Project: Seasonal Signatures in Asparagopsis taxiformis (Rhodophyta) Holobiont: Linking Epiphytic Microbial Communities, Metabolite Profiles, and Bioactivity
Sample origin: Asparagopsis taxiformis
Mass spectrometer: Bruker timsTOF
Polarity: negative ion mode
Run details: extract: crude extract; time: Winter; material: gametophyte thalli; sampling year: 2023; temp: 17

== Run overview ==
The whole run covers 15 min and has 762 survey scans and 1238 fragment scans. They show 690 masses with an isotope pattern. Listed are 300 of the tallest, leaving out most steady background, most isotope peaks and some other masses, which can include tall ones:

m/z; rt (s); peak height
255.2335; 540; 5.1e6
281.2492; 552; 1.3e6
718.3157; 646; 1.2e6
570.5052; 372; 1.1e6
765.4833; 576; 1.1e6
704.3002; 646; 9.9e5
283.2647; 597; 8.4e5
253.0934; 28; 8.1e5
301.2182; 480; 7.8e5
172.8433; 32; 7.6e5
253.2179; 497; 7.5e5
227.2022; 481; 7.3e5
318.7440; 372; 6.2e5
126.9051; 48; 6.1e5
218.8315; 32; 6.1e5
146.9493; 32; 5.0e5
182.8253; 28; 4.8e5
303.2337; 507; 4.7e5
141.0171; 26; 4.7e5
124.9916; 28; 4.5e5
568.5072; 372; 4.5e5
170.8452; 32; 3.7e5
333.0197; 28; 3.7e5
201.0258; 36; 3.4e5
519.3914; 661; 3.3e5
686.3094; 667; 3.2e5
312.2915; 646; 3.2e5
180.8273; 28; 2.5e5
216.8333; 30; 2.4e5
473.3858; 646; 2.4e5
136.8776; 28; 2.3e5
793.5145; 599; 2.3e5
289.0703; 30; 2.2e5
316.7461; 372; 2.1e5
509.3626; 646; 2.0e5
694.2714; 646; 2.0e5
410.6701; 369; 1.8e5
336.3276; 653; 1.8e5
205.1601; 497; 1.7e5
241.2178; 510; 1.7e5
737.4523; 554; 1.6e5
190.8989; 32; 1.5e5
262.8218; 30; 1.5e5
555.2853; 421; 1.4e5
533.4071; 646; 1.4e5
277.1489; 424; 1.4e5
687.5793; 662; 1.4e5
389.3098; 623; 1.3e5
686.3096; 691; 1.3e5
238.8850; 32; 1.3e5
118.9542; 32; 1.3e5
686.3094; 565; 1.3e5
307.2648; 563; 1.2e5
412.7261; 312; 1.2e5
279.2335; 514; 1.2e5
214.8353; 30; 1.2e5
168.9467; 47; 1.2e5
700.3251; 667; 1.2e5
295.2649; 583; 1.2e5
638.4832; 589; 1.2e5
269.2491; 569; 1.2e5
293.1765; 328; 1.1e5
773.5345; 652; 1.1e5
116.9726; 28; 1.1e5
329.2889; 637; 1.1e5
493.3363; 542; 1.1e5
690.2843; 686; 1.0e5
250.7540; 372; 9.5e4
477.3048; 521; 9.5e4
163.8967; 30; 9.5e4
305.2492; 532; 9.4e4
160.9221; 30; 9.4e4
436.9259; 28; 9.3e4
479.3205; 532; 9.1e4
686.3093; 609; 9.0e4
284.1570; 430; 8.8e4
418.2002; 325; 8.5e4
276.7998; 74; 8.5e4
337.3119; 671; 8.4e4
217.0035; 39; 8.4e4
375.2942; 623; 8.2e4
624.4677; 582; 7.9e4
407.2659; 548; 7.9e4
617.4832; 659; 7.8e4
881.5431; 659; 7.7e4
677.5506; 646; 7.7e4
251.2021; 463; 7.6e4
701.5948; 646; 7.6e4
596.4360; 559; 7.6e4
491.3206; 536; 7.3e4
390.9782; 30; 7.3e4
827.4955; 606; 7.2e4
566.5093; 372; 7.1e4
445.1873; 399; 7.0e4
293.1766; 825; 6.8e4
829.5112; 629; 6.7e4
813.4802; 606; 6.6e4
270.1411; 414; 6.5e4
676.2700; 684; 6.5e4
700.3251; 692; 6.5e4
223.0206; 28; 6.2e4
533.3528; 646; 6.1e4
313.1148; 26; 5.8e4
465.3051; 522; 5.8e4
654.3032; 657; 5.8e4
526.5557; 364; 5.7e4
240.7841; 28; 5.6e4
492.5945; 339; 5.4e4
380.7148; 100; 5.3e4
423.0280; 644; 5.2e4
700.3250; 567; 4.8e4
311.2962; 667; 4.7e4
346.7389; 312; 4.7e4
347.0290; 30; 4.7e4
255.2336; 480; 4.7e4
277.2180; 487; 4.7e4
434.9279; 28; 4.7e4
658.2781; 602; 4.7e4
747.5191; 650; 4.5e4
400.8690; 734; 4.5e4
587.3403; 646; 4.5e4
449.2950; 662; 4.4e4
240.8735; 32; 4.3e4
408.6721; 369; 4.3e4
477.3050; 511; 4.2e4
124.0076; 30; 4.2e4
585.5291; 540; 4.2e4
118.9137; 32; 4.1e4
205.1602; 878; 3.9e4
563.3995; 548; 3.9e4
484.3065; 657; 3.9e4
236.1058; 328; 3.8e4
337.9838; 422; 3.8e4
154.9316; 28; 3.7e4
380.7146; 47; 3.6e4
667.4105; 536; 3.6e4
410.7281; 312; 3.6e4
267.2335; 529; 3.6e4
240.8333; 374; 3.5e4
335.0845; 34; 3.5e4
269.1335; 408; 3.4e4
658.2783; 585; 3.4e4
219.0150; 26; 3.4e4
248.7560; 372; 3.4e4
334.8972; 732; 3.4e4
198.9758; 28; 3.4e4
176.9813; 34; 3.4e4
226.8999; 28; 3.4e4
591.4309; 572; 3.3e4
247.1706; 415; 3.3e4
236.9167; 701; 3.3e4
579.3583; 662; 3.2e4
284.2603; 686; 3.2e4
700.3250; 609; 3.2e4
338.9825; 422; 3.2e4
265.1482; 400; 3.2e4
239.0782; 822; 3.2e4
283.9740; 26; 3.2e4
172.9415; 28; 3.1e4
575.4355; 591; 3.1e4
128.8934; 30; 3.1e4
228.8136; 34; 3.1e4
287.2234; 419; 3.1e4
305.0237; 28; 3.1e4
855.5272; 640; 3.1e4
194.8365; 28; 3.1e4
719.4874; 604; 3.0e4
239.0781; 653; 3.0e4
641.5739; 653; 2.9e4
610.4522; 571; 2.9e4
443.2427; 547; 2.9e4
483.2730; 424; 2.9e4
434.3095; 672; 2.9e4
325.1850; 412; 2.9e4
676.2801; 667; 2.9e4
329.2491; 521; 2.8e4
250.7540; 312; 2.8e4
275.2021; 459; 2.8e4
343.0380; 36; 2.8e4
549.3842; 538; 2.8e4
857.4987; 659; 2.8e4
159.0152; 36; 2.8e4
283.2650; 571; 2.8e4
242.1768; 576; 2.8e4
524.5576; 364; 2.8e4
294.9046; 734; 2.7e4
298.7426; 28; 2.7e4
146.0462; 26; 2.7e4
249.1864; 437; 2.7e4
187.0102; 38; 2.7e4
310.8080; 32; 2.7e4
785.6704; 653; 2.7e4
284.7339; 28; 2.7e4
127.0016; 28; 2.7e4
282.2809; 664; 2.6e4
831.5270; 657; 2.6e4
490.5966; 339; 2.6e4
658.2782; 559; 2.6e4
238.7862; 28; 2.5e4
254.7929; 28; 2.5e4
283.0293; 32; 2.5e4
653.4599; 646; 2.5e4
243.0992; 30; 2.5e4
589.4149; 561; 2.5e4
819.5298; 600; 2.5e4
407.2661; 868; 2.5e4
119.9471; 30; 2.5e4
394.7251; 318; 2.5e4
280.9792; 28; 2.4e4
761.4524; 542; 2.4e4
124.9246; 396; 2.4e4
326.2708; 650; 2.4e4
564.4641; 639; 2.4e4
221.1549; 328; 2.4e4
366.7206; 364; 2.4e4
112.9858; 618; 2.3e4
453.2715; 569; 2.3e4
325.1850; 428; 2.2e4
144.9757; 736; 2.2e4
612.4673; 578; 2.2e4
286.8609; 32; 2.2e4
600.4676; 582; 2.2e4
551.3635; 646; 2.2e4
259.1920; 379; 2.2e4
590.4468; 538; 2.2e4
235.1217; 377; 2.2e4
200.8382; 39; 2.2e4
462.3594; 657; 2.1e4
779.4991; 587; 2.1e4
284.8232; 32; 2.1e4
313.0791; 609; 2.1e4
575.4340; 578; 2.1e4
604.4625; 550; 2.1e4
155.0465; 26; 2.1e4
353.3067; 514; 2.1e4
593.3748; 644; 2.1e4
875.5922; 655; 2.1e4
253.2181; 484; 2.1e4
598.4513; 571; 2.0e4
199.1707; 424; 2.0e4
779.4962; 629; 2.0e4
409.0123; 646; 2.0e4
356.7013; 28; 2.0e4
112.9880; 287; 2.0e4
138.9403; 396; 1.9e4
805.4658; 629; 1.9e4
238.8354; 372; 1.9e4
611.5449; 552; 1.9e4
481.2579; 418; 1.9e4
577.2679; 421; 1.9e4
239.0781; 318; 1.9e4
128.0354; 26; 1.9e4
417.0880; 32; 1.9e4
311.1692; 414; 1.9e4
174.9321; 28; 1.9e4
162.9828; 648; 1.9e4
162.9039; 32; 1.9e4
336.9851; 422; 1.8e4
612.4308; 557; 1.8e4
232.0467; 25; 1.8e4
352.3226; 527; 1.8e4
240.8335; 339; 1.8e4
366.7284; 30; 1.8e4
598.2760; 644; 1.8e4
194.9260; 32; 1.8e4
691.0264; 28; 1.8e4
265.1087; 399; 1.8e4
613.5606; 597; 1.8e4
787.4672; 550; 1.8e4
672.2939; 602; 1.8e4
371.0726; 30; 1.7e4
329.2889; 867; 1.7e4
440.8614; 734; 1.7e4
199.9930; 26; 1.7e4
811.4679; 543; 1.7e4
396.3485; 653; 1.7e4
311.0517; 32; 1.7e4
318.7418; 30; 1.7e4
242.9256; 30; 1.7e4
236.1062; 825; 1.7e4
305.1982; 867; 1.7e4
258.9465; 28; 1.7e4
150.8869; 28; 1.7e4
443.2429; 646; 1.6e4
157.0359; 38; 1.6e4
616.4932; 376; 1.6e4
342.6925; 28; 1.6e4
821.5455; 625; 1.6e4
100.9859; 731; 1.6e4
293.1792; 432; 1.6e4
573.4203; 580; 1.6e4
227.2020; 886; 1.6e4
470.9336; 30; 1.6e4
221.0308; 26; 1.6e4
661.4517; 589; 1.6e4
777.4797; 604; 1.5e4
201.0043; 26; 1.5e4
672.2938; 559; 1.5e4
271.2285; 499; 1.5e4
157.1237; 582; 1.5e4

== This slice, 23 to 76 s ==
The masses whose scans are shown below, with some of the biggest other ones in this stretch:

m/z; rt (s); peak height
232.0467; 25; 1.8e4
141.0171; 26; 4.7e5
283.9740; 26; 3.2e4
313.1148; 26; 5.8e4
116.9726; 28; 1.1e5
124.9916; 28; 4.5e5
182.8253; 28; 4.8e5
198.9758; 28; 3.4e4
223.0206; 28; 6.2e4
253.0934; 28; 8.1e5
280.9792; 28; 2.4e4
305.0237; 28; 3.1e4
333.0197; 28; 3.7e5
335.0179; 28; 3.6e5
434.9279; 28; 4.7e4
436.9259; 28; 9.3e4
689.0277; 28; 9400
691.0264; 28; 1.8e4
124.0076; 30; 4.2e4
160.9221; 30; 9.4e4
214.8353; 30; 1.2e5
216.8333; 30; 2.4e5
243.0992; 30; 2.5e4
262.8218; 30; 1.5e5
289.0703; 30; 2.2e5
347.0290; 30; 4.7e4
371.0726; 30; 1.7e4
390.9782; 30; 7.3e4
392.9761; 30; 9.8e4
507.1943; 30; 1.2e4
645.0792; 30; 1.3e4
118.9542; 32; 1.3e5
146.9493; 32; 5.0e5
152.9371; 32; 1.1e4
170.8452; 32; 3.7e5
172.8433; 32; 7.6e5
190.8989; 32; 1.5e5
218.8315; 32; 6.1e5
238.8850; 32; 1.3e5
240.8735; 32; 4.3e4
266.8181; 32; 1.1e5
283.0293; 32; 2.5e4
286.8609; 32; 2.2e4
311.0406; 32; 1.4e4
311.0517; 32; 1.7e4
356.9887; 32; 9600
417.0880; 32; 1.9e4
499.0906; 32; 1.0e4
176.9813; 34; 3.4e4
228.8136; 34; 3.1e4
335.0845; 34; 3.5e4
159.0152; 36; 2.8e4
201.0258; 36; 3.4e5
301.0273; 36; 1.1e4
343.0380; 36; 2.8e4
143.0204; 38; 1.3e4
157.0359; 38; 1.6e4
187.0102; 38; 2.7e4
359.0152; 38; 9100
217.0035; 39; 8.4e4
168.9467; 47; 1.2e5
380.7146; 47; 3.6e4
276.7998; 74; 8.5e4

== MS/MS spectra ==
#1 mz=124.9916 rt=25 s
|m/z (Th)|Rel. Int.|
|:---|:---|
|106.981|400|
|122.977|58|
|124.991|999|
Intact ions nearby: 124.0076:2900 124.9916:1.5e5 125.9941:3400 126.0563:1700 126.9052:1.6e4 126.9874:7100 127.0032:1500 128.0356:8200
Ion C2H5O4S-, likely [M-H]- of C2H6O4S; structure open.
Candidates for C2H6O4S [M-H]-, with the chance of each: Isethionic acid, O=S(=O)(O)CCO (50%); 1-hydroxyethane-1-sulfonic acid, CC(O)S(=O)(=O)O (5%); not listed (45%)
Peaks: 124.991 precursor; 106.981 C2H3O3S-

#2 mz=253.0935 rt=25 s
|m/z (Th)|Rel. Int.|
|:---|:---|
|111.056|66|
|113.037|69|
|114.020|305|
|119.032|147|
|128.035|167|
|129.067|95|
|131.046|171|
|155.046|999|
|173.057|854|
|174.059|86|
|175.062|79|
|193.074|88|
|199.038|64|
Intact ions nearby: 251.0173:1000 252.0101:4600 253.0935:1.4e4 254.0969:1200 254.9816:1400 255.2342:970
The ion is C9H17O8-. A better scan would help confirm this. Some main peaks are unassigned, so the spectrum may be mixed.

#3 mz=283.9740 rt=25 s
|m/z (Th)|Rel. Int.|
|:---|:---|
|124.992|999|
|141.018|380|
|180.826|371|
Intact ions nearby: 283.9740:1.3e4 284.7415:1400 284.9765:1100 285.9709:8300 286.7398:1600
Likely inorganic or metal-containing ion. A better scan would help confirm this.

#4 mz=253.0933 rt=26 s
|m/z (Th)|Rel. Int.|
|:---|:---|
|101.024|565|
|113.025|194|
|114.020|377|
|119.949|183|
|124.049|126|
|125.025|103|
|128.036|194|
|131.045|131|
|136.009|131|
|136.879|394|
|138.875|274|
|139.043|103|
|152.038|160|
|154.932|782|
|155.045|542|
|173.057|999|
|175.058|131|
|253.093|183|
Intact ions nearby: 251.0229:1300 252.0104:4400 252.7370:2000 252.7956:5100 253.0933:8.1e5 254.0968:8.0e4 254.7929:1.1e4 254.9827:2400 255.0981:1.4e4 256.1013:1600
Tentative composition C9H17O8-. Some main peaks are unassigned, so the spectrum may be mixed.

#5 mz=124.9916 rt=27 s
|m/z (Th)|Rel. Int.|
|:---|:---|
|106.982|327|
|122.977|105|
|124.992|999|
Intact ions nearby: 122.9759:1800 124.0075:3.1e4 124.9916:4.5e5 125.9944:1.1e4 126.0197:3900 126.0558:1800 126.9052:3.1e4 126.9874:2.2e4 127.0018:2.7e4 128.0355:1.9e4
Ion C2H5O4S-, likely [M-H]- of C2H6O4S; structure open. A better scan would help confirm this.
Candidates for C2H6O4S [M-H]-, with the chance of each: Isethionic acid, O=S(=O)(O)CCO (19%); 1-sulfanylethane-1,1,2,2-tetrol, OC(O)C(O)(O)S (5%); not listed (76%)
Peaks: 124.992 precursor; 106.982 C2H3O3S-

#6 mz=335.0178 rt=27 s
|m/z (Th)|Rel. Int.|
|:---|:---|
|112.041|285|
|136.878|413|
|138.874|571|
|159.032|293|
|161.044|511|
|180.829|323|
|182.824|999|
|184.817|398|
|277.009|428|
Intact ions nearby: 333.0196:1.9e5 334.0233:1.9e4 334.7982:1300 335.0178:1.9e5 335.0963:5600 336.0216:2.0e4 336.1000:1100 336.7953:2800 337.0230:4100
Likely inorganic or metal-containing ion. A better scan would help confirm this.

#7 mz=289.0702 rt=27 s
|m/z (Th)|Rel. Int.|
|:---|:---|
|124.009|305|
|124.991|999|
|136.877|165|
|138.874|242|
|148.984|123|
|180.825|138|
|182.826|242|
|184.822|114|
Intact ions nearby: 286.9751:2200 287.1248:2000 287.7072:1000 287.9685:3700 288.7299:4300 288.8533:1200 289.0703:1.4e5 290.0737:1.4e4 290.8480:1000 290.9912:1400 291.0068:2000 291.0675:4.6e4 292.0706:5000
Appears at about the same time as scan 2, and together they fit one molecule, C9H18O8, as [M-H]- there and [M+Cl]- here. The ion is then C9H18ClO8-.

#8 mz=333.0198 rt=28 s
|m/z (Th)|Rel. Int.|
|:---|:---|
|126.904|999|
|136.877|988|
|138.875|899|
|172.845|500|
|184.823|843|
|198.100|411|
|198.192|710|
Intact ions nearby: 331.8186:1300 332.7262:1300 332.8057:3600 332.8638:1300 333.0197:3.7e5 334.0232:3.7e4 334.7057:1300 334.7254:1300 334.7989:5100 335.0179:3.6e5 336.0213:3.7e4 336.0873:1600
Likely inorganic or metal-containing ion.

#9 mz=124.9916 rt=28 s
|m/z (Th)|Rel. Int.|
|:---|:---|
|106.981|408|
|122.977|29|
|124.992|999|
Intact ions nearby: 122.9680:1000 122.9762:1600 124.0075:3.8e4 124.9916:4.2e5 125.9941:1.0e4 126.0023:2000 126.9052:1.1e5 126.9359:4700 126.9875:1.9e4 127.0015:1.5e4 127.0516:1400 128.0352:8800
Ion C2H5O4S-, likely [M-H]- of C2H6O4S; structure open.
Candidates for C2H6O4S [M-H]-, with the chance of each: Isethionic acid, O=S(=O)(O)CCO (50%); 1-hydroxyethane-1-sulfonic acid, CC(O)S(=O)(=O)O (5%); not listed (45%)
Peaks: 124.992 precursor; 106.981 C2H3O3S-

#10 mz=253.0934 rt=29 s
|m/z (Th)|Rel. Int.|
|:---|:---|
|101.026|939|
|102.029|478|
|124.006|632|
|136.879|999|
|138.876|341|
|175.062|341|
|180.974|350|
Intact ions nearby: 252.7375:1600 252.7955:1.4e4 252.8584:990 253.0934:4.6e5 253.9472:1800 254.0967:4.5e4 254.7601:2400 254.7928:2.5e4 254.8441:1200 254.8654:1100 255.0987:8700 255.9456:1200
Ion C9H17O8-, likely [M-H]- of C9H18O8; structure open. Some main peaks are unassigned, so the spectrum may be mixed.

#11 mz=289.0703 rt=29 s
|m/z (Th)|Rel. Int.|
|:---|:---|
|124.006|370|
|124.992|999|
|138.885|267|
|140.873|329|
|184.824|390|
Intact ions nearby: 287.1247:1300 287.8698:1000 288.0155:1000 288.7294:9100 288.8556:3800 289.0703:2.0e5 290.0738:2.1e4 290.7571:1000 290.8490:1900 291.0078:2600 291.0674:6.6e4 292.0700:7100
Comes out with scan 10, and together they fit one molecule, C9H18O8, as [M-H]- there and [M+Cl]- here. That would make the ion C9H18ClO8-.

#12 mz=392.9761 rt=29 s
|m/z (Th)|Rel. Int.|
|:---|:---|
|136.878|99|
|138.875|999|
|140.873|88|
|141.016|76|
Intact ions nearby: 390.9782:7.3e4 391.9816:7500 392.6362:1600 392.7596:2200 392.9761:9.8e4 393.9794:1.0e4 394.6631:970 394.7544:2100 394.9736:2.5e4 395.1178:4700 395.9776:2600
Likely inorganic or metal-containing ion.

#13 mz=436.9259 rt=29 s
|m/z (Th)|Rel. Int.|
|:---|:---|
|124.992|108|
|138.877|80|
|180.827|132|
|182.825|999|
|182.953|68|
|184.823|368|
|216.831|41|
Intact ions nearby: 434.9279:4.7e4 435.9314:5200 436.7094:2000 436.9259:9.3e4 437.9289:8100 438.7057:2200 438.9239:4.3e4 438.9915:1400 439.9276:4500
Likely inorganic or metal-containing ion.

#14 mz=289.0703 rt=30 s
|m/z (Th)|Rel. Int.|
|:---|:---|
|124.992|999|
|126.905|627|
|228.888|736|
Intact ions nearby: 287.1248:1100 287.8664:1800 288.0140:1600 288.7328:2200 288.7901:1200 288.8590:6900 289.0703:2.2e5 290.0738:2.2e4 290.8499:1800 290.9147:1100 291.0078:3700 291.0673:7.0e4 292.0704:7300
Elutes with scan 10, and together they fit one molecule, C9H18O8, as [M-H]- there and [M+Cl]- here. That would make the ion C9H18ClO8-.

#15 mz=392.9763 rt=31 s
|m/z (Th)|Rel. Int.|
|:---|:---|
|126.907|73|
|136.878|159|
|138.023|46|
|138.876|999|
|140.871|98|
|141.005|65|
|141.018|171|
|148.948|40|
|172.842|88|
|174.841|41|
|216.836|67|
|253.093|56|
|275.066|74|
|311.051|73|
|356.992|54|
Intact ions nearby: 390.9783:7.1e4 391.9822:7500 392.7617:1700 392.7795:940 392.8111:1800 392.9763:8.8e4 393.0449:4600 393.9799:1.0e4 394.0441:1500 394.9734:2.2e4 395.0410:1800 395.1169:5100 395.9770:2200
Likely inorganic or metal-containing ion.

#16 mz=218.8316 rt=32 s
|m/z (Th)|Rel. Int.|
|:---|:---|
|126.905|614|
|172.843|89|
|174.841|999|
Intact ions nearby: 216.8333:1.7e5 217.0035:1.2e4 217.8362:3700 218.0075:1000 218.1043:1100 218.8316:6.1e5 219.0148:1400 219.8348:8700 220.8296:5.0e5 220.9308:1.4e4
Likely inorganic or metal-containing ion.

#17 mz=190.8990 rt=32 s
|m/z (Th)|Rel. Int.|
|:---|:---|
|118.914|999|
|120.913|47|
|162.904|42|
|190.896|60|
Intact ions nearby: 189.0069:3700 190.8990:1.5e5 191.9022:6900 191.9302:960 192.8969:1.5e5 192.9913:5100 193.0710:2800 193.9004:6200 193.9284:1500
Tentative composition C4BrO4-.
Peaks: 162.904 C3BrO3-; 118.914 C2BrO-

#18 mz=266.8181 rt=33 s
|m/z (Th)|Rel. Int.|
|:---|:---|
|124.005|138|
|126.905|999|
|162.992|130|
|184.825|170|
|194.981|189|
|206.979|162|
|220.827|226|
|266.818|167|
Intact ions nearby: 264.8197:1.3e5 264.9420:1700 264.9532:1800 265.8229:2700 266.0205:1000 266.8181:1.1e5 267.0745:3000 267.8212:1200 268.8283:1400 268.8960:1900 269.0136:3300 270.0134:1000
Likely inorganic or metal-containing ion.

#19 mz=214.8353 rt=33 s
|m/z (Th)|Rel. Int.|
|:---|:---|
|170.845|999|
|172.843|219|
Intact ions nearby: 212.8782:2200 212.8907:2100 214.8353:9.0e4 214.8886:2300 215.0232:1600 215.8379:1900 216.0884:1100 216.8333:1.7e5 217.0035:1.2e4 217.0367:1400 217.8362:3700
Ion C2HBr2O2-, likely [M-H]- of C2H2Br2O2; structure open.
Candidates for C2H2Br2O2 [M-H]-, with the chance of each: Dibromoacetic acid, O=C(O)C(Br)Br (48%); not listed (52%)
Peaks: 170.845 CHBr2-

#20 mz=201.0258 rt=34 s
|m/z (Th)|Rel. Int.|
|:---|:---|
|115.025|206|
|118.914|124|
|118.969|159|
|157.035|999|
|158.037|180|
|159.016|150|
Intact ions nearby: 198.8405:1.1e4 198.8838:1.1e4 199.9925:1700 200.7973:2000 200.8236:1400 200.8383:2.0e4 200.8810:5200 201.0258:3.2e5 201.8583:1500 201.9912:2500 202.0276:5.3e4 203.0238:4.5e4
Tentative composition C5H5N4O5-. A better scan would help confirm this.

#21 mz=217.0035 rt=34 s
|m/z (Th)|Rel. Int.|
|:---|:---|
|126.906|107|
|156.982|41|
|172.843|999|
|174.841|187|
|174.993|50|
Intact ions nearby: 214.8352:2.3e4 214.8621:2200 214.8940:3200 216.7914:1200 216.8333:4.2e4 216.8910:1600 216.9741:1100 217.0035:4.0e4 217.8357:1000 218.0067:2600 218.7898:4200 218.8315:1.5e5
Likely inorganic or metal-containing ion. The spectrum may be mixed.

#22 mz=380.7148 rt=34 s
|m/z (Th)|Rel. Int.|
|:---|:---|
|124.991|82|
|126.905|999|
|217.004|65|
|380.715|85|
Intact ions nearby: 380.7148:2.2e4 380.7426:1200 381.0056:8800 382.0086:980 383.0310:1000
Likely inorganic or metal-containing ion. A better scan would help confirm this.

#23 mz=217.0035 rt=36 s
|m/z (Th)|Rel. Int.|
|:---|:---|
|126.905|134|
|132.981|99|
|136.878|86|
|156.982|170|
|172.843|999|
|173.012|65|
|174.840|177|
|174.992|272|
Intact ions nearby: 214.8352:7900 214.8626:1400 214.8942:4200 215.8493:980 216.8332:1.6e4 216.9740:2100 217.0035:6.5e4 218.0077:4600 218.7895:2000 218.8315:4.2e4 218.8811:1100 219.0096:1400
Likely inorganic or metal-containing ion.

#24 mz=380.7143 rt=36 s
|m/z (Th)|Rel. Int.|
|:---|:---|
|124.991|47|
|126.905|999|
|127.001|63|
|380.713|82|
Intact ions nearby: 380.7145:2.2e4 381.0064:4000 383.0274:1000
Likely inorganic or metal-containing ion. A better scan would help confirm this.

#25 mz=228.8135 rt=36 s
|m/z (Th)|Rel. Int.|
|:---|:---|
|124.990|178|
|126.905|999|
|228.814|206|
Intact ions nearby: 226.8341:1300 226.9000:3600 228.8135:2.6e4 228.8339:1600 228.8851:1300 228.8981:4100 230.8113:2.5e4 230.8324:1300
Likely inorganic or metal-containing ion.

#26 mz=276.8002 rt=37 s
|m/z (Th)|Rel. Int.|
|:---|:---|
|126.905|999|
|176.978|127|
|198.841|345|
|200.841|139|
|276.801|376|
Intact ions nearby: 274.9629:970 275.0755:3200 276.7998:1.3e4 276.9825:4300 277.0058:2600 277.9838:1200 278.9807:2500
Likely inorganic or metal-containing ion. A better scan would help confirm this.

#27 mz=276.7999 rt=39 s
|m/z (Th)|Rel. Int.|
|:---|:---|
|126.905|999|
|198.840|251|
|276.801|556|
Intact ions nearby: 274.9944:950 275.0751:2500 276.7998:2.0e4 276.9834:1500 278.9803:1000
Likely inorganic or metal-containing ion. A better scan would help confirm this.

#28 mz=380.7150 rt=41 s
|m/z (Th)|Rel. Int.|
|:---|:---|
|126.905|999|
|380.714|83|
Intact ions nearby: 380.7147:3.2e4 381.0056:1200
Likely inorganic or metal-containing ion. A better scan would help confirm this.

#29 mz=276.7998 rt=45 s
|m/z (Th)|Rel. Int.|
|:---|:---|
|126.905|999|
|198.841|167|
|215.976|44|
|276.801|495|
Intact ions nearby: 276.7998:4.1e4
Likely inorganic or metal-containing ion. A better scan would help confirm this.

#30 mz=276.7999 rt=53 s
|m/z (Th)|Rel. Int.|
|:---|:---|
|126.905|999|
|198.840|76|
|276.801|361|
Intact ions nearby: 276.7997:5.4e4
Likely inorganic or metal-containing ion. A better scan would help confirm this.

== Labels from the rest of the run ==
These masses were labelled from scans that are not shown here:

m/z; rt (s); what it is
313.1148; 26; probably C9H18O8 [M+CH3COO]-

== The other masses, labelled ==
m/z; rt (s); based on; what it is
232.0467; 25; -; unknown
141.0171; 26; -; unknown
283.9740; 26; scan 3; probably an inorganic or metal-containing ion
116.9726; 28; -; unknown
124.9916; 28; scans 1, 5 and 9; probably C2H6O4S [M-H]-
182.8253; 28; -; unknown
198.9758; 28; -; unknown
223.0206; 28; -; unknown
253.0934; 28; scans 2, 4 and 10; probably C9H18O8 [M-H]- (the spectrum may be mixed)
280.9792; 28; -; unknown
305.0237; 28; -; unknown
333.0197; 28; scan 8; probably an inorganic or metal-containing ion
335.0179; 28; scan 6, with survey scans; probably an isotope peak of 333.0197
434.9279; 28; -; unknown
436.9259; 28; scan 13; probably an inorganic or metal-containing ion
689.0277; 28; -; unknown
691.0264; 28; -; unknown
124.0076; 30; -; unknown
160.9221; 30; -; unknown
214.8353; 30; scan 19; probably C2H2Br2O2 [M-H]-
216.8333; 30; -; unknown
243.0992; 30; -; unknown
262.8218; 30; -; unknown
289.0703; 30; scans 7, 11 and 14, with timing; probably [M+Cl]- of the molecule that gives 253.0934 (C9H18O8)
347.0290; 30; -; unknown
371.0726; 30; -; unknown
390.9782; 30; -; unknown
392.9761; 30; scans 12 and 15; probably an inorganic or metal-containing ion
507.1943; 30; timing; probably [2M-H]- of the molecule that gives 253.0934 (C9H18O8)
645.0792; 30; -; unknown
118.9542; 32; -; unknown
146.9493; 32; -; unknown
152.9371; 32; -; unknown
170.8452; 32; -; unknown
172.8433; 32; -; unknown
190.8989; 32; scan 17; tentatively C4BrO4-
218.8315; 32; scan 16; probably an inorganic or metal-containing ion
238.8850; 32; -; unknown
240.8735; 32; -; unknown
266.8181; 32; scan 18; probably an inorganic or metal-containing ion
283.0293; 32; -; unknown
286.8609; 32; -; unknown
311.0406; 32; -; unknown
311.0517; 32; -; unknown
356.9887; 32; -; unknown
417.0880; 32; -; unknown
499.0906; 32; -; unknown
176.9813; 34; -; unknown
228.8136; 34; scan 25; probably an inorganic or metal-containing ion
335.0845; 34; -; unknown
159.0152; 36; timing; probably an in-source fragment of the molecule that gives 201.0258 (tentatively C5H5N4O5-)
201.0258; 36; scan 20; tentatively C5H5N4O5-
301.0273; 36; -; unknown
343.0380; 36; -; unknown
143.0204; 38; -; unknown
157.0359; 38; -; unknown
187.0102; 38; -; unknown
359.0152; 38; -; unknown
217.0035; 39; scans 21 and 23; probably an inorganic or metal-containing ion
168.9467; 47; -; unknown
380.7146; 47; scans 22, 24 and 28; probably an inorganic or metal-containing ion
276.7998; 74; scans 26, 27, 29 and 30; probably an inorganic or metal-containing ion

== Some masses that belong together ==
- At 28 s, 3 masses probably come from one molecule, C9H18O8: 253.0934 [M-H]-, 289.0703 [M+Cl]- and 507.1943 [2M-H]-.